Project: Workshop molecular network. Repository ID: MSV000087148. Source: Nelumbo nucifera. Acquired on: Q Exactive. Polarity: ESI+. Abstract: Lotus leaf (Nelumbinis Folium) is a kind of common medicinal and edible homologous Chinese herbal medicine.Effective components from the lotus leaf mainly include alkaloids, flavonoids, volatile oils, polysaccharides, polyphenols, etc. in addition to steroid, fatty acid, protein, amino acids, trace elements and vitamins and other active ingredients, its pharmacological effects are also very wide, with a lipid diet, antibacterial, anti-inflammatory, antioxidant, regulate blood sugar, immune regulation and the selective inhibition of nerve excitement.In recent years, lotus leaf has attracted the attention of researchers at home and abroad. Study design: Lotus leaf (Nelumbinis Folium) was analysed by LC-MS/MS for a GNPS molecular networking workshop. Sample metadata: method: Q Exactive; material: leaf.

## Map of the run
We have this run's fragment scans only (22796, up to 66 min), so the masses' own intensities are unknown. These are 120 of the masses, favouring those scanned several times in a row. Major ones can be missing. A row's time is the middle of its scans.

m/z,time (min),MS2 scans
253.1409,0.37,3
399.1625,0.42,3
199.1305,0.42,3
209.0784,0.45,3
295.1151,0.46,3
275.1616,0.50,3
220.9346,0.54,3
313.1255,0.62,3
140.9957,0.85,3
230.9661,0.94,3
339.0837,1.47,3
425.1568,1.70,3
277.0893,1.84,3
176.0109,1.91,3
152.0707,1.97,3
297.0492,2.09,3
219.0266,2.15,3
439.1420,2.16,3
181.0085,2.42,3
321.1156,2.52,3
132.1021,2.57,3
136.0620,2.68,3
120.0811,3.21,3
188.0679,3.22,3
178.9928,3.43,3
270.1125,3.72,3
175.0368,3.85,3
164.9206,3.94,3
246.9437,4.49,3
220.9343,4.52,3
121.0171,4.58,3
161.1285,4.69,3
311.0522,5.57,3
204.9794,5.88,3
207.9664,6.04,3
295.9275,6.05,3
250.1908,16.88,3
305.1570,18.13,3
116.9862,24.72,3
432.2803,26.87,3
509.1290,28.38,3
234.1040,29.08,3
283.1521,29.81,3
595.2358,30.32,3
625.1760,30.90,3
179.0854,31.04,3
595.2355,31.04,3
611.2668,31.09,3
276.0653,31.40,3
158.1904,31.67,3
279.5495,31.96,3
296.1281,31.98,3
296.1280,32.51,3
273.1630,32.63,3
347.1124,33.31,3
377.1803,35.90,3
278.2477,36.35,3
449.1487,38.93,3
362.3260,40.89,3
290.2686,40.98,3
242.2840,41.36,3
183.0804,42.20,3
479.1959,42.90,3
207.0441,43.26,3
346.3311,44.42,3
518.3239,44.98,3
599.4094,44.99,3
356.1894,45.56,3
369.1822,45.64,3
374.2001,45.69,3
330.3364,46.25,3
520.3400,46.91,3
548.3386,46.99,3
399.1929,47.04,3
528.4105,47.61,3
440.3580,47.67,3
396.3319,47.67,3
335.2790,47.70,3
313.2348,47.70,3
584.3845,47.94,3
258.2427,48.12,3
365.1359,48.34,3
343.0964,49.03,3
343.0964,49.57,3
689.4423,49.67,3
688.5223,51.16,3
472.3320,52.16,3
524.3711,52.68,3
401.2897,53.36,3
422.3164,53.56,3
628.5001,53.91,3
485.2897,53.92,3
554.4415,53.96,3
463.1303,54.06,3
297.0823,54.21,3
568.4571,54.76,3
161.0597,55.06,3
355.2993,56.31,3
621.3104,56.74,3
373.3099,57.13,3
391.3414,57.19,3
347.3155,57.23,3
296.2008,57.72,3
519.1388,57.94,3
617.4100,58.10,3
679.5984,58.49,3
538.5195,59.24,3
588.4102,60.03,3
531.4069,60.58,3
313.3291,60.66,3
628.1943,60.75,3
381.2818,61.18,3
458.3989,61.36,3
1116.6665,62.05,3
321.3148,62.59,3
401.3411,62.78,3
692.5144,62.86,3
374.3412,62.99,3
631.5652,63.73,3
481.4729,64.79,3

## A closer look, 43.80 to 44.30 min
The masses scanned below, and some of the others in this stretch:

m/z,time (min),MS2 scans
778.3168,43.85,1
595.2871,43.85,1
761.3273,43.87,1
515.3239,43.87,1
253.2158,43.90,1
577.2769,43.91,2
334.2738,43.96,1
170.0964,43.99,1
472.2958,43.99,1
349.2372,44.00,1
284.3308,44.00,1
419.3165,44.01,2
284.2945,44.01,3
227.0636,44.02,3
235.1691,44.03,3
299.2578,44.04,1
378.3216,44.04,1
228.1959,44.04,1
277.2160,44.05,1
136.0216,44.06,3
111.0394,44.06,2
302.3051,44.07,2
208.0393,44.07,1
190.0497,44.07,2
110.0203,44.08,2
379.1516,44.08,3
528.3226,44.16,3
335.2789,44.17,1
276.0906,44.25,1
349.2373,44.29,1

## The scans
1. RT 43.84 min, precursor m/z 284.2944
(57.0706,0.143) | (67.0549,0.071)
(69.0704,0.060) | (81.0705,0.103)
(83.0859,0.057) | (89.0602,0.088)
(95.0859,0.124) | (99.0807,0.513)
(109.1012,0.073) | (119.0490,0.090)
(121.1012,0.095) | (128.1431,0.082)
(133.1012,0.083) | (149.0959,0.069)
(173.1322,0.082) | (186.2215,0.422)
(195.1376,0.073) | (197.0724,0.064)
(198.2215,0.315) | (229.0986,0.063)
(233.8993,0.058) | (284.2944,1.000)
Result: C18H38NO+; most likely C18H37NO as [M+H]+. No structure assigned. Estimated probability 0.92.
Fragment ions: 57.0706 C4H9+; 67.0549 C5H7+; 69.0704 C5H9+; 81.0705 C6H9+; 83.0859 C6H11+; 95.0859 C7H11+; 99.0807 C6H11O+; 109.1012 C8H13+; 121.1012 C9H13+; 128.1431 C8H18N+; 186.2215 C12H28N+; 198.2215 C13H28N+; 284.2944 C18H38NO+ (precursor)

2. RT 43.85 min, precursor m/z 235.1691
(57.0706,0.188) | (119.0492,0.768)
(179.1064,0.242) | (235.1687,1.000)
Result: C15H23O2+; most likely C15H22O2 as [M+H]+. No structure assigned. Estimated probability 0.94.
Fragment ions: 57.0706 C4H9+; 119.0492 C8H7O+; 179.1064 C11H15O2+; 235.1687 C15H23O2+ (precursor)

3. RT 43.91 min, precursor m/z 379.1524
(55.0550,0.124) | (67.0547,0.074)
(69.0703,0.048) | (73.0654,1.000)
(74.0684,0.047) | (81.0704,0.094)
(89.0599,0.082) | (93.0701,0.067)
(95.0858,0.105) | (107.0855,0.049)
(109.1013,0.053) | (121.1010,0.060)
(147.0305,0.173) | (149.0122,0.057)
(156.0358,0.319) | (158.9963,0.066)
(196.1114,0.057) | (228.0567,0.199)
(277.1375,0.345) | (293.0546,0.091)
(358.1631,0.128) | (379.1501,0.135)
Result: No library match. No confident formula. By mass alone: 121.1010 C9H13+, 109.1013 C8H13+, 95.0858 C7H11+, 93.0701 C7H9+, 89.0599 C4H9O2+, 81.0704 C6H9+, 73.0654 C4H9O+, 67.0547 C5H7+.

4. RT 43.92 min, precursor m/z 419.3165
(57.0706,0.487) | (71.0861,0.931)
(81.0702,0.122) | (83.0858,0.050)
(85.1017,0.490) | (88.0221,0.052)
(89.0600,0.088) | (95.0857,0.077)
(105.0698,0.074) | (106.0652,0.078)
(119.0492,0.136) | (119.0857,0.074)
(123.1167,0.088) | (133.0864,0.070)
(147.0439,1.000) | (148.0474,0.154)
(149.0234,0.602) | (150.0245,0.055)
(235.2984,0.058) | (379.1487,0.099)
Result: Best ion formula, uncertain: C26H43O4+. A better scan would help confirm this. Estimated probability 0.63.
Fragment ions: 57.0706 C4H9+; 71.0861 C5H11+; 81.0702 C6H9+; 83.0858 C6H11+; 85.1017 C6H13+; 95.0857 C7H11+; 105.0698 C8H9+; 119.0492 C8H7O+; 119.0857 C9H11+; 123.1167 C9H15+; 147.0439 C9H7O2+; 149.0234 C8H5O3+

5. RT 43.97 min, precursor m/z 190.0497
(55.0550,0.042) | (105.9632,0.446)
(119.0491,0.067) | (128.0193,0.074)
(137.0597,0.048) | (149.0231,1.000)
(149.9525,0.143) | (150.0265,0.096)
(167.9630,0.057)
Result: Best ion formula, uncertain: C10H8NO3+. Estimated probability 0.53.
Fragment ions: 119.0491 C8H7O+; 149.0231 C8H5O3+

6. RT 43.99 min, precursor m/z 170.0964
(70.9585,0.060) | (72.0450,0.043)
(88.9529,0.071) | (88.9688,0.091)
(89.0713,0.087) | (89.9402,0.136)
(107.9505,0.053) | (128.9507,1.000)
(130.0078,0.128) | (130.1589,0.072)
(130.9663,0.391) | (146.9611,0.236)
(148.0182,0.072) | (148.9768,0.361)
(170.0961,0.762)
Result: Best ion formula, uncertain: C12H12N+. This spectrum alone may not be enough to confirm it. Much of the strong signal is not assigned to this ion.

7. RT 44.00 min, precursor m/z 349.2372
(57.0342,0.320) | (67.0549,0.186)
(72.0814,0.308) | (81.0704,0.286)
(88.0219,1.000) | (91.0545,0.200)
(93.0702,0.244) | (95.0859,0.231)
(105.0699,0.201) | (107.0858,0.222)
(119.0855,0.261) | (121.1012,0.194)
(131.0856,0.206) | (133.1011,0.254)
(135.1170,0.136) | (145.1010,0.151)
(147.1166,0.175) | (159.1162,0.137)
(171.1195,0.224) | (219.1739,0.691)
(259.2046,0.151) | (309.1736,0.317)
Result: The ion is C21H33O4+. Estimated probability 0.98.
Fragment ions: 57.0342 C3H5O+; 67.0549 C5H7+; 81.0704 C6H9+; 91.0545 C7H7+; 93.0702 C7H9+; 95.0859 C7H11+; 105.0699 C8H9+; 107.0858 C8H11+; 119.0855 C9H11+; 121.1012 C9H13+; 131.0856 C10H11+; 133.1011 C10H13+; 135.1170 C10H15+; 145.1010 C11H13+; 147.1166 C11H15+; 159.1162 C12H15+; 219.1739 C15H23O+

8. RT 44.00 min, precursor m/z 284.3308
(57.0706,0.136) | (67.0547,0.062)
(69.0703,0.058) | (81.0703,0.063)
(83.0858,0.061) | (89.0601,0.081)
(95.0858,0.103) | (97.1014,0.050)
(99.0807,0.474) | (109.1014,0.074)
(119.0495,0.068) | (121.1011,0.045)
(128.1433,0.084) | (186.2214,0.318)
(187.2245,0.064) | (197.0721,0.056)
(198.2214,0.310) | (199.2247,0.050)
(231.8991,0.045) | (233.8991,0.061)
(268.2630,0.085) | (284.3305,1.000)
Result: Best ion formula, uncertain: C19H42N+.

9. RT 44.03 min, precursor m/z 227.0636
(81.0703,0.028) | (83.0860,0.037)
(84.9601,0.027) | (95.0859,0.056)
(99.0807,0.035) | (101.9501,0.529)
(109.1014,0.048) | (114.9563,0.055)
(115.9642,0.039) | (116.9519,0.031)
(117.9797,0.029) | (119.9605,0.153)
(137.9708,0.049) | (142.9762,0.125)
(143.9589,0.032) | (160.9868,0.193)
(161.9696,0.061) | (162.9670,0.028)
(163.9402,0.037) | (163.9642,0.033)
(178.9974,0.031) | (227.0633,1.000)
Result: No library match. No confident formula.

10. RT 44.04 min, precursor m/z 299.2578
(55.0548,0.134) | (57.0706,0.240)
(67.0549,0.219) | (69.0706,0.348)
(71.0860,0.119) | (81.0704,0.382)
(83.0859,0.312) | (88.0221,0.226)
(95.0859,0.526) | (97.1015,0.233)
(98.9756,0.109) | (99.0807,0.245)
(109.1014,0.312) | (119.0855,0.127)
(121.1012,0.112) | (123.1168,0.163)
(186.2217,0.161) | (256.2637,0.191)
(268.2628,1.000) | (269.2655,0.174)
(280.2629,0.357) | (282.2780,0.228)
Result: The ion is C18H35O3+. Estimated probability 1.00.
Possible structures for C18H34O3 [M+H]+ (probability): FA 18:1+1O, CCCCCCCCC1OC1CCCCCCCC(=O)O 23%; something else 77%
Fragment ions: 55.0548 C4H7+; 57.0706 C4H9+; 67.0549 C5H7+; 69.0706 C5H9+; 71.0860 C5H11+; 81.0704 C6H9+; 83.0859 C6H11+; 95.0859 C7H11+; 97.1015 C7H13+; 99.0807 C6H11O+; 109.1014 C8H13+; 119.0855 C9H11+; 121.1012 C9H13+; 123.1168 C9H15+

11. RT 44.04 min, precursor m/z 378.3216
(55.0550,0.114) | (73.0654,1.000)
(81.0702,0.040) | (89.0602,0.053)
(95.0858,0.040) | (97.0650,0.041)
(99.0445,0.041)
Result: Best ion formula, uncertain: C20H44NO5+. Estimated probability 0.58.
Fragment ions: 55.0550 C4H7+; 73.0654 C4H9O+; 81.0702 C6H9+; 95.0858 C7H11+; 97.0650 C6H9O+; 99.0445 C5H7O2+

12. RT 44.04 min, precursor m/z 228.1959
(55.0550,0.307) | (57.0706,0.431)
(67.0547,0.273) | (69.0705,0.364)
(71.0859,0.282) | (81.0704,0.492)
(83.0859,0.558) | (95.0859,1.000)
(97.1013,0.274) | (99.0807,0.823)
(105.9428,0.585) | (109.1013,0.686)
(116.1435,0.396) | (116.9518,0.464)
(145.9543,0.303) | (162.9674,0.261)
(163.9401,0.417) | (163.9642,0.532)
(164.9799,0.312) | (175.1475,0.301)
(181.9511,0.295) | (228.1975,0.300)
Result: C13H26NO2+; most likely C13H25NO2 as [M+H]+. No structure assigned. Estimated probability 0.70.
Possible structures for C13H25NO2 [M+H]+ (probability): 1-(heptan-2-ylamino)cyclopentane-1-carboxylic acid, CCCCCC(C)NC1(C(=O)O)CCCC1 14%; something else 86%
Fragment ions: 55.0550 C4H7+; 57.0706 C4H9+; 67.0547 C5H7+; 69.0705 C5H9+; 71.0859 C5H11+; 81.0704 C6H9+; 83.0859 C6H11+; 95.0859 C7H11+; 97.1013 C7H13+; 99.0807 C6H11O+; 109.1013 C8H13+; 116.1435 C7H18N+; 175.1475 C13H19+; 228.1975 C13H26NO2+ (precursor)

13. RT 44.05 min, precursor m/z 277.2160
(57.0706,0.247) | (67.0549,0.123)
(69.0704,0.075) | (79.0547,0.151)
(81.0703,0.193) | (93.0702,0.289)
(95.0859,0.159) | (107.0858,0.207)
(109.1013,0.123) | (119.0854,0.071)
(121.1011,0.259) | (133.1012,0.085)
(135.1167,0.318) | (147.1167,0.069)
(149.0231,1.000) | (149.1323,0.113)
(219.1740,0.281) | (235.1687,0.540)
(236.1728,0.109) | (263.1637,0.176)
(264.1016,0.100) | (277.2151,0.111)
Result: The ion is C18H29O2+. Estimated probability 1.00.
Fragment ions: 57.0706 C4H9+; 67.0549 C5H7+; 69.0704 C5H9+; 79.0547 C6H7+; 81.0703 C6H9+; 93.0702 C7H9+; 95.0859 C7H11+; 107.0858 C8H11+; 109.1013 C8H13+; 119.0854 C9H11+; 121.1011 C9H13+; 133.1012 C10H13+; 135.1167 C10H15+; 147.1167 C11H15+; 149.1323 C11H17+; 219.1740 C15H23O+; 235.1687 C15H23O2+; 277.2151 C18H29O2+ (precursor)

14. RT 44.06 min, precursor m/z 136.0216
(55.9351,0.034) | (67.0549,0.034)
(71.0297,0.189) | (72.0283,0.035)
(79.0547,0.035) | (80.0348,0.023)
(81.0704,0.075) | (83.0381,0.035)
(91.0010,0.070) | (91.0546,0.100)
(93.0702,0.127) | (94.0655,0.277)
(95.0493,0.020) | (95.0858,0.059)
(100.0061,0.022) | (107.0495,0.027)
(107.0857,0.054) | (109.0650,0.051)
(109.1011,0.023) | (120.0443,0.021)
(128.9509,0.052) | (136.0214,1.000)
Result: Best ion formula, uncertain: C7H6NS+. This spectrum alone may not be enough to confirm it.

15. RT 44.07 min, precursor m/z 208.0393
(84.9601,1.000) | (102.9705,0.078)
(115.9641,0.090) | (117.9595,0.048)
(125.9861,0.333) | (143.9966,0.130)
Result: Reads as calcium adduct ion (CaC7H10N3O2+). Estimated probability 0.80.

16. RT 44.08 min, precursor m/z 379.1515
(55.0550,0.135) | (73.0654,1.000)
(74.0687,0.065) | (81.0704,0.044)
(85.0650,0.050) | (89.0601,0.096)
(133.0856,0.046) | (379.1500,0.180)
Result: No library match. No confident formula. By mass alone: 89.0601 C4H9O2+, 85.0650 C5H9O+, 73.0654 C4H9O+.

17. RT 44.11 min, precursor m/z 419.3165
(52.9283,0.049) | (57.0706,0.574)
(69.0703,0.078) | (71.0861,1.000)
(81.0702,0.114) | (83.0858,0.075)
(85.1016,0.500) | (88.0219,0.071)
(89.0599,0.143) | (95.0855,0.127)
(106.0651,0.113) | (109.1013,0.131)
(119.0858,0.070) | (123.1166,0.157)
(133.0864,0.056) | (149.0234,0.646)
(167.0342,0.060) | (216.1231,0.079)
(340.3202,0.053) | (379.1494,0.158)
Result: C26H43O4+; most likely C26H42O4 as [M+H]+. No structure assigned. Estimated probability 0.92. Class: Benzene and substituted derivatives.
Fragment ions: 57.0706 C4H9+; 69.0703 C5H9+; 71.0861 C5H11+; 81.0702 C6H9+; 83.0858 C6H11+; 85.1016 C6H13+; 95.0855 C7H11+; 109.1013 C8H13+; 119.0858 C9H11+; 123.1166 C9H15+; 149.0234 C8H5O3+; 167.0342 C8H7O4+

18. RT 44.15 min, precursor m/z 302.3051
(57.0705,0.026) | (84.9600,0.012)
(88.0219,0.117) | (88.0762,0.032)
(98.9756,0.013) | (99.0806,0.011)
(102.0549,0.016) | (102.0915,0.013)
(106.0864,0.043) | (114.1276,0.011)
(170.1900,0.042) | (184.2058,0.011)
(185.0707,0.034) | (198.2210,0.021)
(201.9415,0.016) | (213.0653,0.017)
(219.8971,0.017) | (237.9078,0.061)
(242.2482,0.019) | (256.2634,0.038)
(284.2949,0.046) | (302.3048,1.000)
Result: Best ion formula, uncertain: C18H40NO2+.

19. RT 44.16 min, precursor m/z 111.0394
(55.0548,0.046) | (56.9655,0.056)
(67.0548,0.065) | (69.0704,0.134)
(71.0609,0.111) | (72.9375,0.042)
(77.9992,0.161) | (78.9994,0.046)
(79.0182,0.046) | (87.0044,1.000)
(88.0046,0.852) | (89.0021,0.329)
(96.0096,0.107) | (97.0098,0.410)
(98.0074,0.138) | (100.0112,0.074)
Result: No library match. No confident formula.

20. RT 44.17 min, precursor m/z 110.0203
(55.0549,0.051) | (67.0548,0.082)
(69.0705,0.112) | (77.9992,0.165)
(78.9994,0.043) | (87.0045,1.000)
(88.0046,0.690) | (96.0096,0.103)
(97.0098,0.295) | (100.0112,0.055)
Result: Reads as inorganic or metal-containing ion. Estimated probability 0.91.

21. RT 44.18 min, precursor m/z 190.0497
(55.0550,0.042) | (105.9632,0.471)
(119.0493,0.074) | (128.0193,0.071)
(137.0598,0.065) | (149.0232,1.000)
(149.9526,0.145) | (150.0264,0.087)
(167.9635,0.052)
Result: Best ion formula, uncertain: C10H8NO3+. Estimated probability 0.53.
Fragment ions: 119.0493 C8H7O+; 149.0232 C8H5O3+

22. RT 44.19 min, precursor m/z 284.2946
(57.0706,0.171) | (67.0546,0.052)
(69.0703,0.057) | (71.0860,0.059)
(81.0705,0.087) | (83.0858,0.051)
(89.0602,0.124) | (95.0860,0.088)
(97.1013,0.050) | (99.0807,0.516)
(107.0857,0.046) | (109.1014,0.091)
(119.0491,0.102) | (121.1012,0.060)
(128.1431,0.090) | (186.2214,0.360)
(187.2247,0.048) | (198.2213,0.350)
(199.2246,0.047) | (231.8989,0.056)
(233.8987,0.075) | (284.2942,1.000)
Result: C18H38NO+; most likely C18H37NO as [M+H]+. No structure assigned. Estimated probability 0.93.
Fragment ions: 57.0706 C4H9+; 67.0546 C5H7+; 69.0703 C5H9+; 71.0860 C5H11+; 81.0705 C6H9+; 83.0858 C6H11+; 95.0860 C7H11+; 97.1013 C7H13+; 99.0807 C6H11O+; 107.0857 C8H11+; 109.1014 C8H13+; 121.1012 C9H13+; 128.1431 C8H18N+; 186.2214 C12H28N+; 198.2213 C13H28N+; 284.2942 C18H38NO+ (precursor)

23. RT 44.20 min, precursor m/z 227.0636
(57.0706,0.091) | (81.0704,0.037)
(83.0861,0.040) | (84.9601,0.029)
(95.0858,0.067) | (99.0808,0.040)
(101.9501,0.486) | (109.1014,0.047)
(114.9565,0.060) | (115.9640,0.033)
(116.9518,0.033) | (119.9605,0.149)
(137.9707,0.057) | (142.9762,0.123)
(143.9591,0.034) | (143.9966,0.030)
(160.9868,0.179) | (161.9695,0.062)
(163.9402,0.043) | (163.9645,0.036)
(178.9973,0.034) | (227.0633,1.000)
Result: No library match. No confident formula.

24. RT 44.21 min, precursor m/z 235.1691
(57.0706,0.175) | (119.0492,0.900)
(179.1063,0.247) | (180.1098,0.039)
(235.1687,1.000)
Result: C15H23O2+; most likely C15H22O2 as [M+H]+. No structure assigned. Estimated probability 0.94.
Fragment ions: 57.0706 C4H9+; 119.0492 C8H7O+; 179.1063 C11H15O2+; 235.1687 C15H23O2+ (precursor)

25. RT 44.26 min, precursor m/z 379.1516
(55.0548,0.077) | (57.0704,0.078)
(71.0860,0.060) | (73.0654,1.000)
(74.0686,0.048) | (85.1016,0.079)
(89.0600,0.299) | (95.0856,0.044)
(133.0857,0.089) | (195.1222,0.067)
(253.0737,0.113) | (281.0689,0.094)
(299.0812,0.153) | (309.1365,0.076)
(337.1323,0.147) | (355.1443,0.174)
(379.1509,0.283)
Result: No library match. No confident formula. By mass alone: 133.0857 C6H13O3+, 89.0600 C4H9O2+, 85.1016 C6H13+, 73.0654 C4H9O+, 71.0860 C5H11+, 57.0704 C4H9+. Often a marker: 89.0600 (polyethylene glycol unit); isomers are possible.

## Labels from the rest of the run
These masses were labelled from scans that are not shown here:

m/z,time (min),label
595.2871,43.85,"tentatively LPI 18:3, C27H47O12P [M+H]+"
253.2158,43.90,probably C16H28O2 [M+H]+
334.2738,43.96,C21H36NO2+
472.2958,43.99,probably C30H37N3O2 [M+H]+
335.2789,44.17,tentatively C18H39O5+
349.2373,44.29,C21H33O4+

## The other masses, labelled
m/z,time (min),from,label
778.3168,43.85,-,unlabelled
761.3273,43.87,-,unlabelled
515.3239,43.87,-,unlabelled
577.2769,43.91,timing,probably [M+H-H2O]+ of the molecule that gives 595.2871 (tentatively LPI 18:3)
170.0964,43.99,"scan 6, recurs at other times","tentatively C12H12N+ (the spectrum may be mixed) (perhaps background, or a peak's tail)"
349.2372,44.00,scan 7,C21H33O4+
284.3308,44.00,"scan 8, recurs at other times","tentatively C19H42N+ (perhaps background, or a peak's tail)"
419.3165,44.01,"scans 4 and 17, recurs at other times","probably C26H42O4 [M+H]+ (perhaps background, or a peak's tail)"
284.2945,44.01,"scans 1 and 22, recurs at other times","probably C18H37NO [M+H]+ (perhaps background, or a peak's tail)"
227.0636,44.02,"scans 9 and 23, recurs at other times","unlabelled (perhaps background, or a peak's tail)"
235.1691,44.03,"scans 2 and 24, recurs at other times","probably C15H22O2 [M+H]+ (perhaps background, or a peak's tail)"
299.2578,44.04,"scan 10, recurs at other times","C18H35O3+ (perhaps background, or a peak's tail)"
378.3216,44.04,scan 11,tentatively C20H44NO5+
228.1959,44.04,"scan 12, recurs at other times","probably C13H25NO2 [M+H]+ (perhaps background, or a peak's tail)"
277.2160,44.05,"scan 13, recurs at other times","C18H29O2+ (perhaps background, or a peak's tail)"
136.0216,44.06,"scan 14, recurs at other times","tentatively C7H6NS+ (perhaps background, or a peak's tail)"
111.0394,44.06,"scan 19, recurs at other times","unlabelled (perhaps background, or a peak's tail)"
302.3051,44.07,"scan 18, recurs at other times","tentatively C18H40NO2+ (perhaps background, or a peak's tail)"
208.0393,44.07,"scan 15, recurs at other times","probably a calcium adduct ion (perhaps background, or a peak's tail)"
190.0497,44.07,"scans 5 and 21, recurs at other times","tentatively C10H8NO3+ (perhaps background, or a peak's tail)"
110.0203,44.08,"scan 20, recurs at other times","probably an inorganic or metal-containing ion (perhaps background, or a peak's tail)"
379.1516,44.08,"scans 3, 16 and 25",unlabelled
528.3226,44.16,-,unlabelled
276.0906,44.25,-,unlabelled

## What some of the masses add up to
- At 43.85 min, 2 masses probably come from one molecule, tentatively LPI 18:3 (C27H47O12P): 595.2871 [M+H]+ and 577.2769 [M+H-H2O]+.